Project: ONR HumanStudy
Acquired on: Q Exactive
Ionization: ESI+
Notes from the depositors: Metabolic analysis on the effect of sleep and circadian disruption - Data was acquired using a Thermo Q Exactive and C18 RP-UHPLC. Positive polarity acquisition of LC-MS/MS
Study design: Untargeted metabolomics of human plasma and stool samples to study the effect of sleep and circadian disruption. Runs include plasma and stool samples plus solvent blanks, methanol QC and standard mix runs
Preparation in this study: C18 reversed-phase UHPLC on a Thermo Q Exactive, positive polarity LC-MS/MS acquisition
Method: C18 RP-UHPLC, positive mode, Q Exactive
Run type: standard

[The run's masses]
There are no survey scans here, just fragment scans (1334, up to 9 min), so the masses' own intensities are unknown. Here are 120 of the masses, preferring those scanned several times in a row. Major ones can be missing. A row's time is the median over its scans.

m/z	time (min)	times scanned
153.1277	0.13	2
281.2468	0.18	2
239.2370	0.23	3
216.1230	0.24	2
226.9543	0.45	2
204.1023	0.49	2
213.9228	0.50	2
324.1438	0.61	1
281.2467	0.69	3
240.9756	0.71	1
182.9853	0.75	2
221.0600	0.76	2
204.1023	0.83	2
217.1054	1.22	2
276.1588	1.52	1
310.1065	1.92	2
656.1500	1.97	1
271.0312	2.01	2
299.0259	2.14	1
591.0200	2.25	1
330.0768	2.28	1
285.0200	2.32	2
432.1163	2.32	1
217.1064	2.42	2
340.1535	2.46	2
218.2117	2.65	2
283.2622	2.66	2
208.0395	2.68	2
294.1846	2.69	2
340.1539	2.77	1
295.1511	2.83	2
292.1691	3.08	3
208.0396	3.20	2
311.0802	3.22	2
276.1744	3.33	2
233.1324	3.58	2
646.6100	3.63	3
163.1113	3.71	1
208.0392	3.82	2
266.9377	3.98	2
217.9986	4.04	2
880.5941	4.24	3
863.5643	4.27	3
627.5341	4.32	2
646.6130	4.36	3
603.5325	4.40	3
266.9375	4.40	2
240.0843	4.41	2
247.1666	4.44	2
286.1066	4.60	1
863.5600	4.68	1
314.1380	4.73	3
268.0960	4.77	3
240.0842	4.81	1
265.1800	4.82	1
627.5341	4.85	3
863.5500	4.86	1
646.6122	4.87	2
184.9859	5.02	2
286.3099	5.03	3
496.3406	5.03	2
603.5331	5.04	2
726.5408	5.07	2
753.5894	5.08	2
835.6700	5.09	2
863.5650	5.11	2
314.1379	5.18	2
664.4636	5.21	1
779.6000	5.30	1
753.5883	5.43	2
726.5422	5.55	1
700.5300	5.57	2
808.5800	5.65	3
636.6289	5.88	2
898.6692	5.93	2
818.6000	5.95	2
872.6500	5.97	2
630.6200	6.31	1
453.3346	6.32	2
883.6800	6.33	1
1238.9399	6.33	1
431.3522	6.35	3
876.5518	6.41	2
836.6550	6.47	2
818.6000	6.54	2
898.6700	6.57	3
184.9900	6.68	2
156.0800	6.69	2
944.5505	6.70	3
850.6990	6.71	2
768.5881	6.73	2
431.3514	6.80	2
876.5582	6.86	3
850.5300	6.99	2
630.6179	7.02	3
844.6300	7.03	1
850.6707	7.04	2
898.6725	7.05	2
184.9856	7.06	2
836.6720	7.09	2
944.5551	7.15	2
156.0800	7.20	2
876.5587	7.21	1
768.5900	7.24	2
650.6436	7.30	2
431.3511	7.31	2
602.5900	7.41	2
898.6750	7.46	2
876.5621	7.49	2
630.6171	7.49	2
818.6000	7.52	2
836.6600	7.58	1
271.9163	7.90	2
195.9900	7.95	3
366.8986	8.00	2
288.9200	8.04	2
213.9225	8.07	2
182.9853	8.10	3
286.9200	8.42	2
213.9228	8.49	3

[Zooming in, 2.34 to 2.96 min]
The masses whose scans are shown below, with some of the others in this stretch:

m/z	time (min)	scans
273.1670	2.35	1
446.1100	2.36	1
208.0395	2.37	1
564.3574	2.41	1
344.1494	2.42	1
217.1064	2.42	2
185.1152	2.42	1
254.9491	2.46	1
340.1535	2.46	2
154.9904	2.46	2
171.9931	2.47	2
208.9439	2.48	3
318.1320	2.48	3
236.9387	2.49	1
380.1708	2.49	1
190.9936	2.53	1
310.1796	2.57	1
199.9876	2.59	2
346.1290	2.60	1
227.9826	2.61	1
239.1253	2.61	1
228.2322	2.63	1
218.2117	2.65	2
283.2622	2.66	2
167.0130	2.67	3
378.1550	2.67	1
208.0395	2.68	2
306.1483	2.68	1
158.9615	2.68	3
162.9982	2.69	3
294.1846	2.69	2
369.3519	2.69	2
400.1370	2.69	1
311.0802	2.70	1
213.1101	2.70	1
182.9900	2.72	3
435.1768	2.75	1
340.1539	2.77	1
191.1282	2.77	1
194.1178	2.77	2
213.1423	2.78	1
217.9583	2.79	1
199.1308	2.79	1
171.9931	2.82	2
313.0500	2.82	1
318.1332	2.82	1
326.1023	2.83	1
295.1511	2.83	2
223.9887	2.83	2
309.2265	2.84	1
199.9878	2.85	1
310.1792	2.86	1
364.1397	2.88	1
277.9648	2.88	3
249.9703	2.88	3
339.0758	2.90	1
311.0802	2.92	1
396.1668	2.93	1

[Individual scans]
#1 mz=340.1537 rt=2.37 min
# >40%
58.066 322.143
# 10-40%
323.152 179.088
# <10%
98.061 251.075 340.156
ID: Composition C20H22NO4+; not identified further.
Assigned peaks: 58.066 C3H8N+; 98.061 C5H8NO+; 322.143 C20H20NO3+ loss of H2O; 340.156 C20H22NO4+ (precursor)

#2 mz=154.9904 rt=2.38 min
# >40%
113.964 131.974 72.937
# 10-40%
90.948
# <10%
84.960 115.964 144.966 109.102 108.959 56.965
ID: Likely inorganic or metal-containing ion.

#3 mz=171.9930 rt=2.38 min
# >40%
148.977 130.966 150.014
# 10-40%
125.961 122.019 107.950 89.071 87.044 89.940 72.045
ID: Likely inorganic or metal-containing ion.

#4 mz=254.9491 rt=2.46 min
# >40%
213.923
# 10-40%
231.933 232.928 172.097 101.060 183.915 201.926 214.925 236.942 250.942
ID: Likely inorganic or metal-containing ion.

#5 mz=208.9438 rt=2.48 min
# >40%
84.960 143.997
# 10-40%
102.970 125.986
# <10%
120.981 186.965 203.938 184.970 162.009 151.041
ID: Likely inorganic or metal-containing ion.

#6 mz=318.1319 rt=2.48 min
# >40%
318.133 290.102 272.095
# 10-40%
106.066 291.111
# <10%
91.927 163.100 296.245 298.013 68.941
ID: Ion formula probably C17H20NO5+.
Assigned peaks: 106.066 C7H8N+; 290.102 C15H16NO5+ loss of C2H4; 318.133 C17H20NO5+ (precursor)

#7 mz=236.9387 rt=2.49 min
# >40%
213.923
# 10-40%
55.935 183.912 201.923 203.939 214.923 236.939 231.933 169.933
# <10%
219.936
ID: Likely inorganic or metal-containing ion.

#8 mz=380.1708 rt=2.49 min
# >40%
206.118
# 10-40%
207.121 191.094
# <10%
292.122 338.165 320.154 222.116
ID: Ion C19H26NO7+, likely [M+H]+ of C19H25NO7; structure open.
Assigned peaks: 206.118 C12H16NO2+

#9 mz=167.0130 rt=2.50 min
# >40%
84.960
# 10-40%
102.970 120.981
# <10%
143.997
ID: Likely inorganic or metal-containing ion.

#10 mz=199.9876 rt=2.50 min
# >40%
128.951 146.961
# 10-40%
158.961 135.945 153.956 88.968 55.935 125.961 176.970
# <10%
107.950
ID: Likely inorganic or metal-containing ion.

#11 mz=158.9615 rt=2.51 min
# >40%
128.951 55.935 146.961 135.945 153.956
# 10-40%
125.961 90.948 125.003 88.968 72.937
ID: Likely salt cluster ion.

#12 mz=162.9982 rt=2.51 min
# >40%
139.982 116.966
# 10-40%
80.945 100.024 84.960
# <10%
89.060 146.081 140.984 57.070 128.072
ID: Likely inorganic or metal-containing ion.

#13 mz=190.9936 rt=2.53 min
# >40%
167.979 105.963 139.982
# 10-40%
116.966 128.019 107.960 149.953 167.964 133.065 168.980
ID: Likely inorganic or metal-containing ion.

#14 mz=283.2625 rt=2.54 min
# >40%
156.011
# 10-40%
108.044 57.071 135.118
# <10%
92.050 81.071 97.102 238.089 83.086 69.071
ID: Composition C18H35O2+; not identified further. Some main peaks are unassigned, so the spectrum may be mixed.

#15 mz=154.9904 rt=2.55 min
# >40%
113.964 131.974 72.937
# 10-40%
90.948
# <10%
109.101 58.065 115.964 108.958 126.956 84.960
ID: Likely inorganic or metal-containing ion.

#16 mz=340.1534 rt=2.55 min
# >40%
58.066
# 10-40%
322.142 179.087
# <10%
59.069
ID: Ion formula probably C20H22NO4+.
Assigned peaks: 58.066 C3H8N+; 322.142 C20H20NO3+ loss of H2O

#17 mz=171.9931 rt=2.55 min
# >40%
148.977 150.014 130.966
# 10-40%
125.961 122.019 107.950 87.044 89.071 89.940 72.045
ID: Likely inorganic or metal-containing ion.

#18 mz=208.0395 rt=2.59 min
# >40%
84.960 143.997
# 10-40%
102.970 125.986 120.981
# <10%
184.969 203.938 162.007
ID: Probably not a sample metabolite as such: calcium adduct ion, CaC7H10N3O2+.

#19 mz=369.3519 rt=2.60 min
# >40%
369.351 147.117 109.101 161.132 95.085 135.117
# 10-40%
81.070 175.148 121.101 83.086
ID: Composition C27H45+; not identified further.
Assigned peaks: 81.070 C6H9+; 83.086 C6H11+; 95.085 C7H11+; 109.101 C8H13+; 121.101 C9H13+; 135.117 C10H15+; 147.117 C11H15+; 161.132 C12H17+; 175.148 C13H19+; 369.351 C27H45+ (precursor)

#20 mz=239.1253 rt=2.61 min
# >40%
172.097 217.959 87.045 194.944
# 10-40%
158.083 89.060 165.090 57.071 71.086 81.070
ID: Ion formula probably C13H19O4+. The call may need more than this one scan. Some main peaks are unassigned, so the spectrum may be mixed.

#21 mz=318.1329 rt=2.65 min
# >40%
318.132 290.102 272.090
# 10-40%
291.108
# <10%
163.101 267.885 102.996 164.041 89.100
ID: Ion C17H20NO5+, likely [M+H]+ of C17H19NO5; structure open.
Assigned peaks: 272.090 C15H14NO4+ loss of C2H6O; 290.102 C15H16NO5+ loss of C2H4; 318.132 C17H20NO5+ (precursor)

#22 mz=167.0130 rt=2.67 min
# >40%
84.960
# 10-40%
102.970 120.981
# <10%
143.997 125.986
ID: Likely inorganic or metal-containing ion.

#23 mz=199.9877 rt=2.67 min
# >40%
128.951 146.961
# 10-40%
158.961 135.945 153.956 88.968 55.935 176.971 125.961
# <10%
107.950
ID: Likely inorganic or metal-containing ion.

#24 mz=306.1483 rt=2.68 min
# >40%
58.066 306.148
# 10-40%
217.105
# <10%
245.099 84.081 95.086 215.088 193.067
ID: Ion formula probably C20H20NO2+.
Assigned peaks: 58.066 C3H8N+; 84.081 C5H10N+; 95.086 C7H11+; 215.088 C17H11+ loss of C3H9NO2; 306.148 C20H20NO2+ (precursor)

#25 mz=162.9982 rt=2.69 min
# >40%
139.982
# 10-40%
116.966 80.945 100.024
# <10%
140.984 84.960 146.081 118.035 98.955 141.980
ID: Likely inorganic or metal-containing ion.

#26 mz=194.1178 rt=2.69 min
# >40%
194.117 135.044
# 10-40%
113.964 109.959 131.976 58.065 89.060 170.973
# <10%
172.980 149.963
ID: Ion formula probably C11H16NO2+.

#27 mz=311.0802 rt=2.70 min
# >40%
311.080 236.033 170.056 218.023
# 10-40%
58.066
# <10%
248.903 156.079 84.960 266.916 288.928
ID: Composition C12H15N4O4S+; not identified further. This scan alone may not settle the call.
Assigned peaks: 58.066 C3H8N+; 170.056 C6H8N3O3+; 218.023 C6H8N3O4S+ loss of C6H7N; 311.080 C12H15N4O4S+ (precursor)

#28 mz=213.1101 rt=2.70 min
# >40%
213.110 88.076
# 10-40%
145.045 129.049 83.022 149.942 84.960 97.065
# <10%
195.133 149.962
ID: Ion formula probably C11H17O4+. This scan alone may not settle the call.

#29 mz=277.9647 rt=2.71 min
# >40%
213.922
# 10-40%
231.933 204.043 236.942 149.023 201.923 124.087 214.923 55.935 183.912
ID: Likely inorganic or metal-containing ion.

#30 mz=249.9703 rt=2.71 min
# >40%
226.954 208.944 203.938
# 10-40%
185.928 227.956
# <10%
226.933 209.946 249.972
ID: Likely inorganic or metal-containing ion.

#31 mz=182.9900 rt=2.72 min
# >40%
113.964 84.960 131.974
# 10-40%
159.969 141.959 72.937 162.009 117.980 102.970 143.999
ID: Likely inorganic or metal-containing ion.

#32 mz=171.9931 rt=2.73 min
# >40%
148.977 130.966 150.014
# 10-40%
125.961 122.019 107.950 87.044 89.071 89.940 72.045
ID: Likely inorganic or metal-containing ion.

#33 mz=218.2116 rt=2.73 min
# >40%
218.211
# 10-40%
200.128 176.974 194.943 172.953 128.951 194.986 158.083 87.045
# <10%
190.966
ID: Composition C12H28NO2+; not identified further. This scan alone may not settle the call. Some main peaks are unassigned, so the spectrum may be mixed.

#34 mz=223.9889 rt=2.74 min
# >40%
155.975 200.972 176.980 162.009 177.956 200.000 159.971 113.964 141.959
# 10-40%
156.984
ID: Likely inorganic or metal-containing ion.

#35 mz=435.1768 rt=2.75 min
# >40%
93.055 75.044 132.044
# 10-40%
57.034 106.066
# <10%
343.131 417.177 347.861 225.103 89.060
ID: Ion C21H27N2O8+, likely [M+H]+ of C21H26N2O8; structure open.
Structure candidates for C21H26N2O8 [M+H]+, most likely first: O=C(Nc1ccc(Cc2ccc(NC(=O)OCC(O)CO)cc2)cc1)OCC(O)CO (in silico): 0.22; O=C(Nc1ccc(Cc2ccc(NC(=O)OC(CO)CO)cc2)cc1)OC(CO)CO: 0.08; none of these: 0.70
Assigned peaks: 57.034 C3H5O+; 75.044 C3H7O2+; 89.060 C4H9O2+; 93.055 C3H9O3+; 106.066 C7H8N+; 132.044 C8H6NO+; 225.103 C14H13N2O+; 343.131 C18H19N2O5+ loss of C3H8O3

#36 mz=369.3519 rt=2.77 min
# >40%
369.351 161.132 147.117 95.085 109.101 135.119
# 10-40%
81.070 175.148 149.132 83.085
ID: Composition C27H45+; not identified further. Likely class: Steroids and steroid derivatives.
Assigned peaks: 81.070 C6H9+; 83.085 C6H11+; 95.085 C7H11+; 109.101 C8H13+; 147.117 C11H15+; 149.132 C11H17+; 161.132 C12H17+; 175.148 C13H19+; 369.351 C27H45+ (precursor)

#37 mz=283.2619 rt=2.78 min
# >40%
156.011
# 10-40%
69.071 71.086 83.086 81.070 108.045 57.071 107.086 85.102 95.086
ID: Composition C18H35O2+; not identified further.
Assigned peaks: 57.071 C4H9+; 69.071 C5H9+; 71.086 C5H11+; 81.070 C6H9+; 83.086 C6H11+; 85.102 C6H13+; 95.086 C7H11+; 107.086 C8H11+

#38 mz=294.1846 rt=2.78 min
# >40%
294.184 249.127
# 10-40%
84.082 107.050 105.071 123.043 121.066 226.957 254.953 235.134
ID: Ion C20H24NO+, likely [M+H]+ of C20H23NO; structure open.
Structure candidates for C20H23NO [M+H]+, most likely first: CN(C)CCC=C1c2ccccc2CCc2cc(O)ccc21: 0.16; CN(C)CCC=C1c2ccccc2CCc2ccc(O)cc21: 0.09; CN(C)CCC=C1c2ccccc2CCc2c(O)cccc21 (in silico): 0.03; none of these: 0.72
Assigned peaks: 84.082 C5H10N+; 105.071 C8H9+; 107.050 C7H7O+; 121.066 C8H9O+; 249.127 C18H17O+ loss of C2H7N; 294.184 C20H24NO+ (precursor)

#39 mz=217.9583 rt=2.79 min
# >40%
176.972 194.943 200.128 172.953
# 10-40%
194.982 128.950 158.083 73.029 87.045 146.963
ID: Likely inorganic or metal-containing ion.

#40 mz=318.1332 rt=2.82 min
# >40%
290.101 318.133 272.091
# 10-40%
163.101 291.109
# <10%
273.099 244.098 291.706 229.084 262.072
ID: Ion C17H20NO5+, likely [M+H]+ of C17H19NO5; structure open.
Assigned peaks: 229.084 C14H13O3+ loss of C3H7NO2; 244.098 C14H14NO3+ loss of C3H6O2; 262.072 C13H12NO5+ loss of C4H8; 272.091 C15H14NO4+ loss of C2H6O; 290.101 C15H16NO5+ loss of C2H4; 318.133 C17H20NO5+ (precursor)

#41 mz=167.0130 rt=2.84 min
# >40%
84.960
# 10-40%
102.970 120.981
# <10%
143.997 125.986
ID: Likely inorganic or metal-containing ion.

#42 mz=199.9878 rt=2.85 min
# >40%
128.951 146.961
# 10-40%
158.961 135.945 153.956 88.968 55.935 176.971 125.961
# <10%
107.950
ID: Likely inorganic or metal-containing ion.

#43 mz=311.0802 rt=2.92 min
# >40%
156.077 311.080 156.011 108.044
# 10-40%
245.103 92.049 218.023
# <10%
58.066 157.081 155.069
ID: Sulfadimethoxine, C12H14N4O4S, [M+H]+, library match (level 2). SMILES COc1cc(NS(=O)(=O)c2ccc(N)cc2)nc(OC)n1 The isomer Sulfadoxine (COc1ncnc(NS(=O)(=O)c2ccc(N)cc2)c1OC) fits about as well.
Assigned peaks: 92.049 C6H6N+; 108.044 C6H6NO+; 156.011 C6H6NO2S+; 156.077 C6H10N3O2+; 218.023 C6H8N3O4S+ loss of C6H7N; 245.103 C12H13N4O2+ loss of H2O2S; 311.080 C12H15N4O4S+ (precursor)

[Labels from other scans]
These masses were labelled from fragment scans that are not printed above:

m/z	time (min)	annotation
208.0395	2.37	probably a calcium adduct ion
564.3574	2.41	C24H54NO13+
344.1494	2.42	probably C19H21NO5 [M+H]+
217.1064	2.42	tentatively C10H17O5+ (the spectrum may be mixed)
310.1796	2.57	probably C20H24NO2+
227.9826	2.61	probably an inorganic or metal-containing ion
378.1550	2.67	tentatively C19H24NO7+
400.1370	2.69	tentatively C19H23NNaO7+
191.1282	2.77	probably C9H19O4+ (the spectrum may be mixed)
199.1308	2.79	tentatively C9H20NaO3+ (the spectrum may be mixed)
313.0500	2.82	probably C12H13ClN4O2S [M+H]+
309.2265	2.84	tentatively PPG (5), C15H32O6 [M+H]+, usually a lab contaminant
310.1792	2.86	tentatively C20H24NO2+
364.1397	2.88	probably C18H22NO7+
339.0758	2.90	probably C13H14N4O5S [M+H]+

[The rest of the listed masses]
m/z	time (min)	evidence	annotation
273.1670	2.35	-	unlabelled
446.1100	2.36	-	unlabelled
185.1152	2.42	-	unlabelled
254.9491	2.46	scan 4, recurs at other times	probably an inorganic or metal-containing ion (perhaps background, or a peak's tail)
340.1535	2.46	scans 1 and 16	C20H22NO4+
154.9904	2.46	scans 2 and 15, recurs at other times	probably an inorganic or metal-containing ion (perhaps background, or a peak's tail)
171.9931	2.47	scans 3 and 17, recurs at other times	probably an inorganic or metal-containing ion (perhaps background, or a peak's tail)
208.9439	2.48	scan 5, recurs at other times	probably an inorganic or metal-containing ion (perhaps background, or a peak's tail)
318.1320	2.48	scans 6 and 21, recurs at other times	probably C17H19NO5 [M+H]+ (perhaps background, or a peak's tail)
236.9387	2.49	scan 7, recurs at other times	probably an inorganic or metal-containing ion (perhaps background, or a peak's tail)
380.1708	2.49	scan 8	probably C19H25NO7 [M+H]+
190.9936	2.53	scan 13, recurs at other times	probably an inorganic or metal-containing ion (perhaps background, or a peak's tail)
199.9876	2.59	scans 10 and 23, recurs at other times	probably an inorganic or metal-containing ion (perhaps background, or a peak's tail)
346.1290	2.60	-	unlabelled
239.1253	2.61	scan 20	tentatively C13H19O4+ (the spectrum may be mixed)
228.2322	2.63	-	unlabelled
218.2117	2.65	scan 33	probably C12H28NO2+ (the spectrum may be mixed)
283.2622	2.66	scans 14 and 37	probably C18H35O2+ (the spectrum may be mixed)
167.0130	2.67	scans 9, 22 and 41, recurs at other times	probably an inorganic or metal-containing ion (perhaps background, or a peak's tail)
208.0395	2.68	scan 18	probably a calcium adduct ion
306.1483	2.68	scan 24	tentatively C20H20NO2+
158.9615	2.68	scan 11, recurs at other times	probably a salt cluster ion (perhaps background, or a peak's tail)
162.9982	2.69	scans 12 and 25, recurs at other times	probably an inorganic or metal-containing ion (perhaps background, or a peak's tail)
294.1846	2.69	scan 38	probably C20H23NO [M+H]+
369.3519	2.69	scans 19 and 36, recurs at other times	C27H45+ (perhaps background, or a peak's tail)
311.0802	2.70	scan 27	probably C12H15N4O4S+
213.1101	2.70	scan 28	tentatively C11H17O4+
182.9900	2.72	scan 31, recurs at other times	probably an inorganic or metal-containing ion (perhaps background, or a peak's tail)
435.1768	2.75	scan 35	probably C21H26N2O8 [M+H]+
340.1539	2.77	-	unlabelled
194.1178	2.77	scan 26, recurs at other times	tentatively C11H16NO2+ (perhaps background, or a peak's tail)
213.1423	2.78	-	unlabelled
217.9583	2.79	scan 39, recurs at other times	probably an inorganic or metal-containing ion (perhaps background, or a peak's tail)
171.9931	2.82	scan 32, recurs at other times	probably an inorganic or metal-containing ion (perhaps background, or a peak's tail)
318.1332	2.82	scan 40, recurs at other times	probably C17H19NO5 [M+H]+ (perhaps background, or a peak's tail)
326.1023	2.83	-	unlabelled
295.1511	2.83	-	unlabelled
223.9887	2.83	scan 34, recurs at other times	probably an inorganic or metal-containing ion (perhaps background, or a peak's tail)
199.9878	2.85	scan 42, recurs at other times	probably an inorganic or metal-containing ion (perhaps background, or a peak's tail)
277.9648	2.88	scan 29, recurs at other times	probably an inorganic or metal-containing ion (perhaps background, or a peak's tail)
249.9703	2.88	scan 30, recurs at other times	probably an inorganic or metal-containing ion (perhaps background, or a peak's tail)
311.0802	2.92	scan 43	putatively Sulfadimethoxine or an isomer, C12H14N4O4S [M+H]+, often an added standard
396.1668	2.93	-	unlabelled